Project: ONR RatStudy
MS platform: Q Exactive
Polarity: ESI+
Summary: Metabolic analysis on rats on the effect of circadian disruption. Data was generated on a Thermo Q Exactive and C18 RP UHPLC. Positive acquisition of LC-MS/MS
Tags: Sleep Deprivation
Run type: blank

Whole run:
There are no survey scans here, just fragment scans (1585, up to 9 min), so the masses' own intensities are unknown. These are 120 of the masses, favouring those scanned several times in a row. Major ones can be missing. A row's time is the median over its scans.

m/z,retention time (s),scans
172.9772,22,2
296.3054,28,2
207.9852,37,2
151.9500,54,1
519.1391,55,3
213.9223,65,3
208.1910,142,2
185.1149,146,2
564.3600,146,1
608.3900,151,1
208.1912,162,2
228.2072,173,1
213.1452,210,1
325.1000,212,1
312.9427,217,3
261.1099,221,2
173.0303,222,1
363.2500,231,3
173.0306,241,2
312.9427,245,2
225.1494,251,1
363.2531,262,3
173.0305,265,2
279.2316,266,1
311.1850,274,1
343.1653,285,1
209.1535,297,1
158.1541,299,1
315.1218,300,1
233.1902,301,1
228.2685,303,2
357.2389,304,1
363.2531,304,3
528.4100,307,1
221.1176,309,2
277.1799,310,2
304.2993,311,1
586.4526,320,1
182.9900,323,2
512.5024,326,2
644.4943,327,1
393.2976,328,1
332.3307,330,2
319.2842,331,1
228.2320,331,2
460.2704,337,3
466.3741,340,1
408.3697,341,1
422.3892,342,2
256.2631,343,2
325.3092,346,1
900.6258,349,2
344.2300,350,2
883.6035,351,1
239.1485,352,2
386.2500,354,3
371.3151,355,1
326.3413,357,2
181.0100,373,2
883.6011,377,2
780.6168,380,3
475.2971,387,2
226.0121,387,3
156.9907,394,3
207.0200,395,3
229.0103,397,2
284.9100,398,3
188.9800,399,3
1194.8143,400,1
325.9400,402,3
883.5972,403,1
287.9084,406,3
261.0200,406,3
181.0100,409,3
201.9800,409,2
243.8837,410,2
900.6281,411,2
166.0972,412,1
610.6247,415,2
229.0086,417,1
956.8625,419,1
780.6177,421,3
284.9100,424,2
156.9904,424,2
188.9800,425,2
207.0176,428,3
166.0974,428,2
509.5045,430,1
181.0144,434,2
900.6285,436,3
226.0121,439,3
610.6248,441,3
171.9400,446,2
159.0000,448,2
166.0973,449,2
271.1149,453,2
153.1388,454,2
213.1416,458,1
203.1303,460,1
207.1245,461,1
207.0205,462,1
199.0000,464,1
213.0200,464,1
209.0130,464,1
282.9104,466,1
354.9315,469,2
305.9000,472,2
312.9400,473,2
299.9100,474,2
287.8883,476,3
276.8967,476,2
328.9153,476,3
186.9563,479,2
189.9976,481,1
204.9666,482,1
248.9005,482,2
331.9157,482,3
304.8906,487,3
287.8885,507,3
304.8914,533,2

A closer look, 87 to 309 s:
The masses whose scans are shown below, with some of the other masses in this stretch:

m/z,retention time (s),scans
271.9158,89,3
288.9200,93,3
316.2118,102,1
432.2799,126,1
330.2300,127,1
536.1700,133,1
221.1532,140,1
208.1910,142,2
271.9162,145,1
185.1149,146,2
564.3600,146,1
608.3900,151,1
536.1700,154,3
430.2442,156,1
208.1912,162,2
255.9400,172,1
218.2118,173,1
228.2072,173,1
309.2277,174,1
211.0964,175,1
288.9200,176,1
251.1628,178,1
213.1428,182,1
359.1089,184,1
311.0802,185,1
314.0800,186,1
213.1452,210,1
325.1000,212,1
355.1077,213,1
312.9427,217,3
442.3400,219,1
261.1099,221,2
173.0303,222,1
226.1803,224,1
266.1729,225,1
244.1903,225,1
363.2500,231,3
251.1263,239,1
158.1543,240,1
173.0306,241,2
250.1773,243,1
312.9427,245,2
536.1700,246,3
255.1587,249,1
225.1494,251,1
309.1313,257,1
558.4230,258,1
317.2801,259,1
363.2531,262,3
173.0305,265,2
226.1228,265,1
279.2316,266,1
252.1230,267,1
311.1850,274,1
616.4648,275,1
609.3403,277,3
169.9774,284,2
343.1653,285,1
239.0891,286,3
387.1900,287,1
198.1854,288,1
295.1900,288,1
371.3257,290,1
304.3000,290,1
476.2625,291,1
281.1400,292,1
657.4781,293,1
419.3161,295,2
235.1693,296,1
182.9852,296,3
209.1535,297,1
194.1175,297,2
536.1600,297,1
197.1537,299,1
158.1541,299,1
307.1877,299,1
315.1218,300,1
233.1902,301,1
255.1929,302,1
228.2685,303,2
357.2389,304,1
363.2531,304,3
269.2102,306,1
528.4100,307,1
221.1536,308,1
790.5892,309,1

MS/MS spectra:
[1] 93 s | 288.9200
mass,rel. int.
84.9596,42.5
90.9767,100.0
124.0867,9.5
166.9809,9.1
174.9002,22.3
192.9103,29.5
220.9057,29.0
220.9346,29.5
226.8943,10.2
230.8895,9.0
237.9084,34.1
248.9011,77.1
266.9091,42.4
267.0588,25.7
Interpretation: Reads as inorganic or metal-containing ion.

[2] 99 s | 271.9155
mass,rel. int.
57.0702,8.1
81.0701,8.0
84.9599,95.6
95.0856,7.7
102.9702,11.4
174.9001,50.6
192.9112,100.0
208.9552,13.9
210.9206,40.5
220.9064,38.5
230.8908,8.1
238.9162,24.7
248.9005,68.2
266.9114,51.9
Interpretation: Reads as inorganic or metal-containing ion.

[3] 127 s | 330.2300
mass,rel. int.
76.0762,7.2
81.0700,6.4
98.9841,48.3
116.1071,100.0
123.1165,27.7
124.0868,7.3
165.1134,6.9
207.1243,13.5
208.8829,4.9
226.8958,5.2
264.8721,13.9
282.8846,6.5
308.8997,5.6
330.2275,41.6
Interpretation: Best ion formula, uncertain: C17H32NO5+.
Fragment ions: 76.0762 = C3H10NO+; 81.0700 = C6H9+; 116.1071 = C6H14NO+; 123.1165 = C9H15+; 165.1134 = C7H17O4+; 207.1243 = C9H19O5+; 330.2275 = C17H32NO5+ precursor

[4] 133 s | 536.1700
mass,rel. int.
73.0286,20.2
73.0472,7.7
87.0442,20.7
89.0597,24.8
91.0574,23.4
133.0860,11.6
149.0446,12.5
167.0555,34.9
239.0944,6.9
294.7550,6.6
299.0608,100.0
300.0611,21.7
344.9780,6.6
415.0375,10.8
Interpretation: Reads as siloxane background ion.

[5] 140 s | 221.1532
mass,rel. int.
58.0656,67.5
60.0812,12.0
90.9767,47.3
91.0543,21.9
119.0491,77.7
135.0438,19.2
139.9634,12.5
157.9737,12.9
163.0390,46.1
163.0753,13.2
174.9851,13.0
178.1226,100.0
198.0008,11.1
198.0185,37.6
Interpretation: Likely formula C14H20O2 ([M+H]+, ion C14H21O2+). Much of the strong signal is not assigned to this ion.

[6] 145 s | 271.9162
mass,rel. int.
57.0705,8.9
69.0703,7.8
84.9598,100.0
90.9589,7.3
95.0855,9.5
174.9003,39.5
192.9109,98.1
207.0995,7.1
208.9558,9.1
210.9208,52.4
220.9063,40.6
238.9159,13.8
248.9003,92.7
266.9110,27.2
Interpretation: Reads as inorganic or metal-containing ion.

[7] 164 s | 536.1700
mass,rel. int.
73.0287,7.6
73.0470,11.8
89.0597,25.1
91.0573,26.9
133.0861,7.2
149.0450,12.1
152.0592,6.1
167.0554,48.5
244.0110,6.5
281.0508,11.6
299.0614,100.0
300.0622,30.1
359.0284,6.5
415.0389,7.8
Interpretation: Low-mass fragments fit 89.0597 C4H9O2+, 73.0287 C3H5O2+.

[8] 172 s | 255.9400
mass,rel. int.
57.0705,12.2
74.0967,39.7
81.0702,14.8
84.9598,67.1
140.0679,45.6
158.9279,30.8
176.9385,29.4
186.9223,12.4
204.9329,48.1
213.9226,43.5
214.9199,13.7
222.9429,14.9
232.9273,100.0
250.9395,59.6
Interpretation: Reads as inorganic or metal-containing ion.

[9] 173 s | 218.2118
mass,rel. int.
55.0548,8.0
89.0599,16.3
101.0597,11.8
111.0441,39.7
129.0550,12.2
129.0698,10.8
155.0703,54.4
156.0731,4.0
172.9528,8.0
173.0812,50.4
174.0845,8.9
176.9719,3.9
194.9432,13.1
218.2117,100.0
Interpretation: The ion is C12H28NO2+.

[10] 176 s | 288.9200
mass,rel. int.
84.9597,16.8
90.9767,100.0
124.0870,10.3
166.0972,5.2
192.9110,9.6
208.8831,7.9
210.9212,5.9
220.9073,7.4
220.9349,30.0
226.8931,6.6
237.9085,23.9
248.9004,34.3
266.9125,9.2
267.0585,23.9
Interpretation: Reads as inorganic or metal-containing ion.

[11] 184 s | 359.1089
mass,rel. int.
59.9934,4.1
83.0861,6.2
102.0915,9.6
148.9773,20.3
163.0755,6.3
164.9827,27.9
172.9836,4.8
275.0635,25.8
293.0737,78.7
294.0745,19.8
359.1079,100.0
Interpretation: Candidate ion formulas, none certain: C15H23N2O4S2+ 0.09. Low-mass fragments fit 83.0861 C6H11+.

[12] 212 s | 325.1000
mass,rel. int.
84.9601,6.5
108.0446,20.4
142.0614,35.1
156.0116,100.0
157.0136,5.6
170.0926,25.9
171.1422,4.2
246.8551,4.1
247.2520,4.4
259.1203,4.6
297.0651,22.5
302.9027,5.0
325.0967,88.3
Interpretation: Likely formula C13H16N4O4S ([M+H]+, ion C13H17N4O4S+).
Fragment ions: 108.0446 = C6H6NO+; 142.0614 = C5H8N3O2+; 156.0116 = C6H6NO2S+; 170.0926 = C7H12N3O2+; 259.1203 = C13H15N4O2+ (loss of H2O2S); 297.0651 = C11H13N4O4S+ (loss of C2H4); 325.0967 = C13H17N4O4S+ precursor

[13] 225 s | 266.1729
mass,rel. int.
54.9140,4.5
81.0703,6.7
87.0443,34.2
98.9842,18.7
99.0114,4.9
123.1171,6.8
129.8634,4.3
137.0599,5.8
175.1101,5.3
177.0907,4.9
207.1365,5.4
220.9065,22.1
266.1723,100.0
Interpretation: Losses from the precursor: C3H9NO2 to 175.1101. Low-mass fragments fit 123.1171 C9H15+, 87.0443 C4H7O2+, 81.0703 C6H9+.

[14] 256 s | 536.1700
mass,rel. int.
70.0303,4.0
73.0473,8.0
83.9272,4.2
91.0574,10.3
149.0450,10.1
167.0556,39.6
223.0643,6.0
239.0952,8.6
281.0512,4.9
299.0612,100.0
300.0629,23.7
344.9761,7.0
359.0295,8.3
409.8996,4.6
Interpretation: Reads as siloxane background ion.

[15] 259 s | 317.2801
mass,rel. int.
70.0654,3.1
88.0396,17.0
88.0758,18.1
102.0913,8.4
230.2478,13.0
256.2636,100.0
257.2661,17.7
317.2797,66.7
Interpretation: The ion is C17H37N2O3+.
Fragment ions: 88.0396 = C3H6NO2+; 88.0758 = C4H10NO+; 102.0913 = C5H12NO+; 230.2478 = C14H32NO+ (loss of C3H5NO2); 256.2636 = C16H34NO+ (loss of CH3NO2); 317.2797 = C17H37N2O3+ precursor
Chance of each structure for C17H36N2O3 [M+H]+: CCCCCCCCCCCCN(CCO)CCOC(N)=O (in silico) 11%; not listed 89%

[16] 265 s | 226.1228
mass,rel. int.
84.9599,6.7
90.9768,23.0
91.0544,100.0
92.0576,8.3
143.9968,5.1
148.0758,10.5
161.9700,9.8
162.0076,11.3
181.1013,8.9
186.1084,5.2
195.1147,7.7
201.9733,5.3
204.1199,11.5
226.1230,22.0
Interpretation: Likely formula C15H15NO ([M+H]+, ion C15H16NO+).
Fragment ions: 91.0544 = C7H7+; 148.0758 = C9H10NO+ (loss of C6H6); 181.1013 = C14H13+ (loss of CH3NO); 226.1230 = C15H16NO+ precursor

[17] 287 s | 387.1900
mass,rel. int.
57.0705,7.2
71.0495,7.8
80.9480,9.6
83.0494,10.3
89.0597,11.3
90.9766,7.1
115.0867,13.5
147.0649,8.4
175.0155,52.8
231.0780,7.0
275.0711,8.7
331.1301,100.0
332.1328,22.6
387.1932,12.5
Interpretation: Candidate ion formulas, none certain: C21H27N2O5+ 0.09. Low-mass fragments fit 115.0867 C5H11N2O+, 89.0597 C4H9O2+, 57.0705 C4H9+.

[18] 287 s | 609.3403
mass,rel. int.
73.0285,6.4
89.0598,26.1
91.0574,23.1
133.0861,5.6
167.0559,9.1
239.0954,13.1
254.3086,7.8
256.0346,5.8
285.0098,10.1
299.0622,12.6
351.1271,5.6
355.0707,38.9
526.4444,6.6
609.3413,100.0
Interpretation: Reads as siloxane background ion. This scan alone may not settle the call.

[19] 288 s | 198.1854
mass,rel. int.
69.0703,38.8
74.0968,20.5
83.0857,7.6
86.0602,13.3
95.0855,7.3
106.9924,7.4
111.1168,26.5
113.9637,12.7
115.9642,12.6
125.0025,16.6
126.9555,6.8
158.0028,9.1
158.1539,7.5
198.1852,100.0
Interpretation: The ion is C12H24NO+.
Fragment ions: 69.0703 = C5H9+; 74.0968 = C4H12N+; 83.0857 = C6H11+; 86.0602 = C4H8NO+; 95.0855 = C7H11+; 111.1168 = C8H15+ (loss of C4H9NO); 158.1539 = C9H20NO+ (loss of C3H4); 198.1852 = C12H24NO+ precursor

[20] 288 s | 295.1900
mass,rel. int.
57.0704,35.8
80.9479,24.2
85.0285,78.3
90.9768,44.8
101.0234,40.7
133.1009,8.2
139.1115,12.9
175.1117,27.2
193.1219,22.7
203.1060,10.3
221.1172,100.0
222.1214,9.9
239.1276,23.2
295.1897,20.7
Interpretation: Likely formula C17H26O4 ([M+H]+, ion C17H27O4+).
Fragment ions: 57.0704 = C4H9+; 85.0285 = C4H5O2+; 101.0234 = C4H5O3+; 133.1009 = C10H13+; 139.1115 = C9H15O+; 175.1117 = C12H15O+; 193.1219 = C12H17O2+; 221.1172 = C13H17O3+ (loss of C4H10O); 239.1276 = C13H19O4+ (loss of C4H8); 295.1897 = C17H27O4+ precursor

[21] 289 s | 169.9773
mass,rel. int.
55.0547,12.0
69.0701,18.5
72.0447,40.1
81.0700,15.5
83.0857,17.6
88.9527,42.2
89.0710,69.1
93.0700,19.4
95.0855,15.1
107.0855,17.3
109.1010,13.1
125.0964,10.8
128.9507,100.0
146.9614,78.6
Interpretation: Reads as metal adduct ion.

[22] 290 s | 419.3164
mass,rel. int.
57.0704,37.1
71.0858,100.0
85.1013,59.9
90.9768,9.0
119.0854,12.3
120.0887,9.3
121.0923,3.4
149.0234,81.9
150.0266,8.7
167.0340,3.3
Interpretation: Likely formula C26H42O4 ([M+H]+, ion C26H43O4+).
Fragment ions: 57.0704 = C4H9+; 71.0858 = C5H11+; 85.1013 = C6H13+; 119.0854 = C9H11+; 149.0234 = C8H5O3+

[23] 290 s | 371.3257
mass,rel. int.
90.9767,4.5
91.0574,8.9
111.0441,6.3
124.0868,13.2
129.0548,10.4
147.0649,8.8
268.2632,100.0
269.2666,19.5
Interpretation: The ion is C21H43N2O3+.
Fragment ions: 111.0441 = C6H7O2+; 129.0548 = C6H9O3+; 268.2632 = C17H34NO+

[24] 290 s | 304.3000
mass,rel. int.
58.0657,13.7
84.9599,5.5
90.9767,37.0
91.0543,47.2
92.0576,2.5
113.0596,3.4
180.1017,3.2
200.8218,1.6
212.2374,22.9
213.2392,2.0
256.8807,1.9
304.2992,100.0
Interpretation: Benzododecinium, CCCCCCCCCCCC[N+](C)(C)Cc1ccccc1 or a close isomer (C21H38N, [M]+). This scan alone may not settle the call.
Fragment ions: 58.0657 = C3H8N+; 91.0543 = C7H7+; 212.2374 = C14H30N+ (loss of C7H8); 304.2992 = C21H38N+ precursor

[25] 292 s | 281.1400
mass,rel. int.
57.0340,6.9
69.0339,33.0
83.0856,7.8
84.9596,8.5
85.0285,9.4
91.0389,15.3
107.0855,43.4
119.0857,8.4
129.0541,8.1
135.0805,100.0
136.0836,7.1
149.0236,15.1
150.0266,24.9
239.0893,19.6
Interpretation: The ion is C15H21O5+.
Fragment ions: 57.0340 = C3H5O+; 69.0339 = C4H5O+; 83.0856 = C6H11+; 85.0285 = C4H5O2+; 91.0389 = C3H7O3+; 107.0855 = C8H11+; 119.0857 = C9H11+; 129.0541 = C6H9O3+; 135.0805 = C9H11O+; 149.0236 = C8H5O3+; 239.0893 = C12H15O5+ (loss of C3H6)
Chance of each structure for C15H22O6 [M+H-H2O]+: Cc1ccc(C2OC(CO)C(O)C(C(O)CO)O2)cc1C 27%; Cc1ccc(C2OCC(O)C(C(O)C(O)CO)O2)cc1C 9%; Cc1ccc(C2OCC(O)C(C(O)C(O)CO)O2)c(C)c1 7%; not listed 57%

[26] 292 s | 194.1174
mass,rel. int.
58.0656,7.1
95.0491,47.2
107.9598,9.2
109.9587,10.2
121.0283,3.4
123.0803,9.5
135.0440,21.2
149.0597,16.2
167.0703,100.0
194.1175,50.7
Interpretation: The ion is C11H16NO2+.

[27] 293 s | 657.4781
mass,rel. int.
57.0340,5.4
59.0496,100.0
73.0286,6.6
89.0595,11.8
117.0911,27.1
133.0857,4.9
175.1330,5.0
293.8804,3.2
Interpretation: [M+H]+ of C33H68O12; best candidate, uncertain: PPG (11), CC(O)COC(C)COC(C)COC(C)COC(C)COC(C)COC(C)COC(C)COC(C)COC(C)COC(C)CO. Class: Organooxygen compounds.
Fragment ions: 57.0340 = C3H5O+; 59.0496 = C3H7O+; 73.0286 = C3H5O2+; 89.0595 = C4H9O2+; 117.0911 = C6H13O2+; 133.0857 = C6H13O3+; 175.1330 = C9H19O3+
Chance of each structure for C33H68O12 [M+H]+: PPG (11), CC(O)COC(C)COC(C)COC(C)COC(C)COC(C)COC(C)COC(C)COC(C)COC(C)COC(C)CO 66%; not listed 34%

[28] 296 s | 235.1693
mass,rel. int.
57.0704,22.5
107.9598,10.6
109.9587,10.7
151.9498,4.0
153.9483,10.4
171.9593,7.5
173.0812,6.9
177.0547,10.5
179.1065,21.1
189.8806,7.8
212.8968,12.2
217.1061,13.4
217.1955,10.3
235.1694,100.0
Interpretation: Best ion formula, uncertain: C15H23O2+.

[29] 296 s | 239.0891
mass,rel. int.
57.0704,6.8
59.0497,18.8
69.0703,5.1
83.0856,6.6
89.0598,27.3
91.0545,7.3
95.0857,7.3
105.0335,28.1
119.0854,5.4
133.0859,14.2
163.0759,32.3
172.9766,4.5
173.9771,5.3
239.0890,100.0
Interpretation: Likely formula C10H16O5 ([M+Na]+, ion C10H16NaO5+). This ion alone may not settle the call.
Fragment ions: 57.0704 = C4H9+; 59.0497 = C3H7O+; 69.0703 = C5H9+; 83.0856 = C6H11+; 89.0598 = C4H9O2+; 91.0545 = C7H7+; 95.0857 = C7H11+; 105.0335 = C7H5O+; 119.0854 = C9H11+; 133.0859 = C6H13O3+; 163.0759 = C10H11O2+; 239.0890 = C10H16NaO5+ precursor

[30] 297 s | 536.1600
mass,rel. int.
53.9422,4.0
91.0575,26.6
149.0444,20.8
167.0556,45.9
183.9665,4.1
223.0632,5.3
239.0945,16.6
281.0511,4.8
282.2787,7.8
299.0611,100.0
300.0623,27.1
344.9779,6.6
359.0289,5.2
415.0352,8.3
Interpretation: Reads as siloxane background ion.

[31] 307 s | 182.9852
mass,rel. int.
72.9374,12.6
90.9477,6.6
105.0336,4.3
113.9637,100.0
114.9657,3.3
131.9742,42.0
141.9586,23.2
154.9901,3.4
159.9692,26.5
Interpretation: Reads as inorganic or metal-containing ion.

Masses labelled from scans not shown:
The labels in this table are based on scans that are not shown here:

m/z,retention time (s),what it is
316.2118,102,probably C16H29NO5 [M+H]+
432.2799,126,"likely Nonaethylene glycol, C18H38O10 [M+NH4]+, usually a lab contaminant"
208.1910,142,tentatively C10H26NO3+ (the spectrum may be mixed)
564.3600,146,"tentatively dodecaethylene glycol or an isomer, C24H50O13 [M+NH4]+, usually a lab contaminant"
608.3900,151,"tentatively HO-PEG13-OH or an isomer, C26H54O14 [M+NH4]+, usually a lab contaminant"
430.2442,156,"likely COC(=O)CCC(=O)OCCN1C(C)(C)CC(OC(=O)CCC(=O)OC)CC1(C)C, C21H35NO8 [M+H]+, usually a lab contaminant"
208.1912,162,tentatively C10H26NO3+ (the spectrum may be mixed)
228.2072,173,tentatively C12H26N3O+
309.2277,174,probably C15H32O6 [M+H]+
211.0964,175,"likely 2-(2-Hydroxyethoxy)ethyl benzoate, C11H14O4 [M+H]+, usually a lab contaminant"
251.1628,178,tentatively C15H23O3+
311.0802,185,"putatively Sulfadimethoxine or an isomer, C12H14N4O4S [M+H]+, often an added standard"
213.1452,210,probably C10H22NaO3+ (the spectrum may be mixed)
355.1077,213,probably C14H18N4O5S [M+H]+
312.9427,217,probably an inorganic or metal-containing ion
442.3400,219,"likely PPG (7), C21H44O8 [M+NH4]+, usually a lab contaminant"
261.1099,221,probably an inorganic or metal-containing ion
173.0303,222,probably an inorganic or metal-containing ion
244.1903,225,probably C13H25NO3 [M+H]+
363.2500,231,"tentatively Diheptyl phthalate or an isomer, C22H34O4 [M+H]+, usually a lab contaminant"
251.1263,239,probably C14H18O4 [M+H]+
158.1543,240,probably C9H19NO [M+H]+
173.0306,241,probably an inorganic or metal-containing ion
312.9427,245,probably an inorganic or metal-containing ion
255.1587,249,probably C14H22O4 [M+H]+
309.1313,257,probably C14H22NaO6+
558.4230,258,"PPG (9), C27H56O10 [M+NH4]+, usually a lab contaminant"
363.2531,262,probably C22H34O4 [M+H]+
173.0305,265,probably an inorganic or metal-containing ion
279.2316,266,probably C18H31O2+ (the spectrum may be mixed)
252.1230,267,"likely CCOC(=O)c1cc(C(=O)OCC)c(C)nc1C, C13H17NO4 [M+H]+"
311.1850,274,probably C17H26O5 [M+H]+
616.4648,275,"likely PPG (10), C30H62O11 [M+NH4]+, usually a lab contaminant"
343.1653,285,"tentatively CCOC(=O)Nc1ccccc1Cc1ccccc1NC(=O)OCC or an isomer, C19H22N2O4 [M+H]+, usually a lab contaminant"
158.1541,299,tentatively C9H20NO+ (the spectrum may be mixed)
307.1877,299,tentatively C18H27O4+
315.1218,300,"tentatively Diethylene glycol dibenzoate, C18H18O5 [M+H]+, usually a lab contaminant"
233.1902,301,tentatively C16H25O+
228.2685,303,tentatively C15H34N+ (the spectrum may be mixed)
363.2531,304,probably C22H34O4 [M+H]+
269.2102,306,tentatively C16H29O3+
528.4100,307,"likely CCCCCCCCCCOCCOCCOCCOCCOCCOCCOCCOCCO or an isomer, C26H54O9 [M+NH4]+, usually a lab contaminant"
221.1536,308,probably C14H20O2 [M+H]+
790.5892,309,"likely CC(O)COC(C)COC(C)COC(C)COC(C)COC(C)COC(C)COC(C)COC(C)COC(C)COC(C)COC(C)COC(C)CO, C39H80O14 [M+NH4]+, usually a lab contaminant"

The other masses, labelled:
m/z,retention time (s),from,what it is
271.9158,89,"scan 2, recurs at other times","probably an inorganic or metal-containing ion (perhaps background, or a peak's tail)"
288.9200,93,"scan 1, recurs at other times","probably an inorganic or metal-containing ion (perhaps background, or a peak's tail)"
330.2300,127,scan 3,tentatively C17H32NO5+
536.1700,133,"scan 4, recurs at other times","probably a siloxane background ion (perhaps background, or a peak's tail)"
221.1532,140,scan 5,probably C14H20O2 [M+H]+ (the spectrum may be mixed)
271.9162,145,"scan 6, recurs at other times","probably an inorganic or metal-containing ion (perhaps background, or a peak's tail)"
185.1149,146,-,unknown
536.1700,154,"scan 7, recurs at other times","unknown (perhaps background, or a peak's tail)"
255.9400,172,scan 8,probably an inorganic or metal-containing ion
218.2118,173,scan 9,probably C12H28NO2+
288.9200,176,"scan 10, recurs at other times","probably an inorganic or metal-containing ion (perhaps background, or a peak's tail)"
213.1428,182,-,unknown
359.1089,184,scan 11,unknown
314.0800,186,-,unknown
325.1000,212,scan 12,probably C13H16N4O4S [M+H]+
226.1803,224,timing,probably [M+H-H2O]+ of the molecule that gives 244.1903 (C13H25NO3)
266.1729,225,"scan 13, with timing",probably [M+Na]+ of the molecule that gives 244.1903 (C13H25NO3)
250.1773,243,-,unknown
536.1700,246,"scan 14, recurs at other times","probably a siloxane background ion (perhaps background, or a peak's tail)"
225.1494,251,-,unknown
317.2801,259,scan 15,C17H37N2O3+
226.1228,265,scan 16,probably C15H15NO [M+H]+
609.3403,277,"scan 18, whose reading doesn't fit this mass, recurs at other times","unknown (perhaps background, or a peak's tail)"
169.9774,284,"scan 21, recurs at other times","probably a metal adduct ion (perhaps background, or a peak's tail)"
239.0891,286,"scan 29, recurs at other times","probably C10H16O5 [M+Na]+ (perhaps background, or a peak's tail)"
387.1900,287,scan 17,unknown
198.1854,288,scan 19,C12H24NO+
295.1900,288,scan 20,probably C17H26O4 [M+H]+
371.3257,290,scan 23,C21H43N2O3+
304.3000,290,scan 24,"likely Benzododecinium or an isomer, C21H38N [M]+, usually a lab contaminant"
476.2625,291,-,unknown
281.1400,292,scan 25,C15H21O5+
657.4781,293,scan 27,"tentatively PPG (11), C33H68O12 [M+H]+, usually a lab contaminant"
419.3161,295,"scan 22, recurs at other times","probably C26H42O4 [M+H]+ (perhaps background, or a peak's tail)"
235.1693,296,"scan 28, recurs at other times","tentatively C15H23O2+ (perhaps background, or a peak's tail)"
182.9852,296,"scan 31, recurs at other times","probably an inorganic or metal-containing ion (perhaps background, or a peak's tail)"
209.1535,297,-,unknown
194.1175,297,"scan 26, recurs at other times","probably C11H16NO2+ (perhaps background, or a peak's tail)"
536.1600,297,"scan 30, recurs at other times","probably a siloxane background ion (perhaps background, or a peak's tail)"
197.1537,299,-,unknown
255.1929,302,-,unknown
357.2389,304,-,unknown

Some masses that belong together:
- At 225 s, 3 masses probably come from one molecule, C13H25NO3: 244.1903 [M+H]+, 266.1729 [M+Na]+ and 226.1803 [M+H-H2O]+.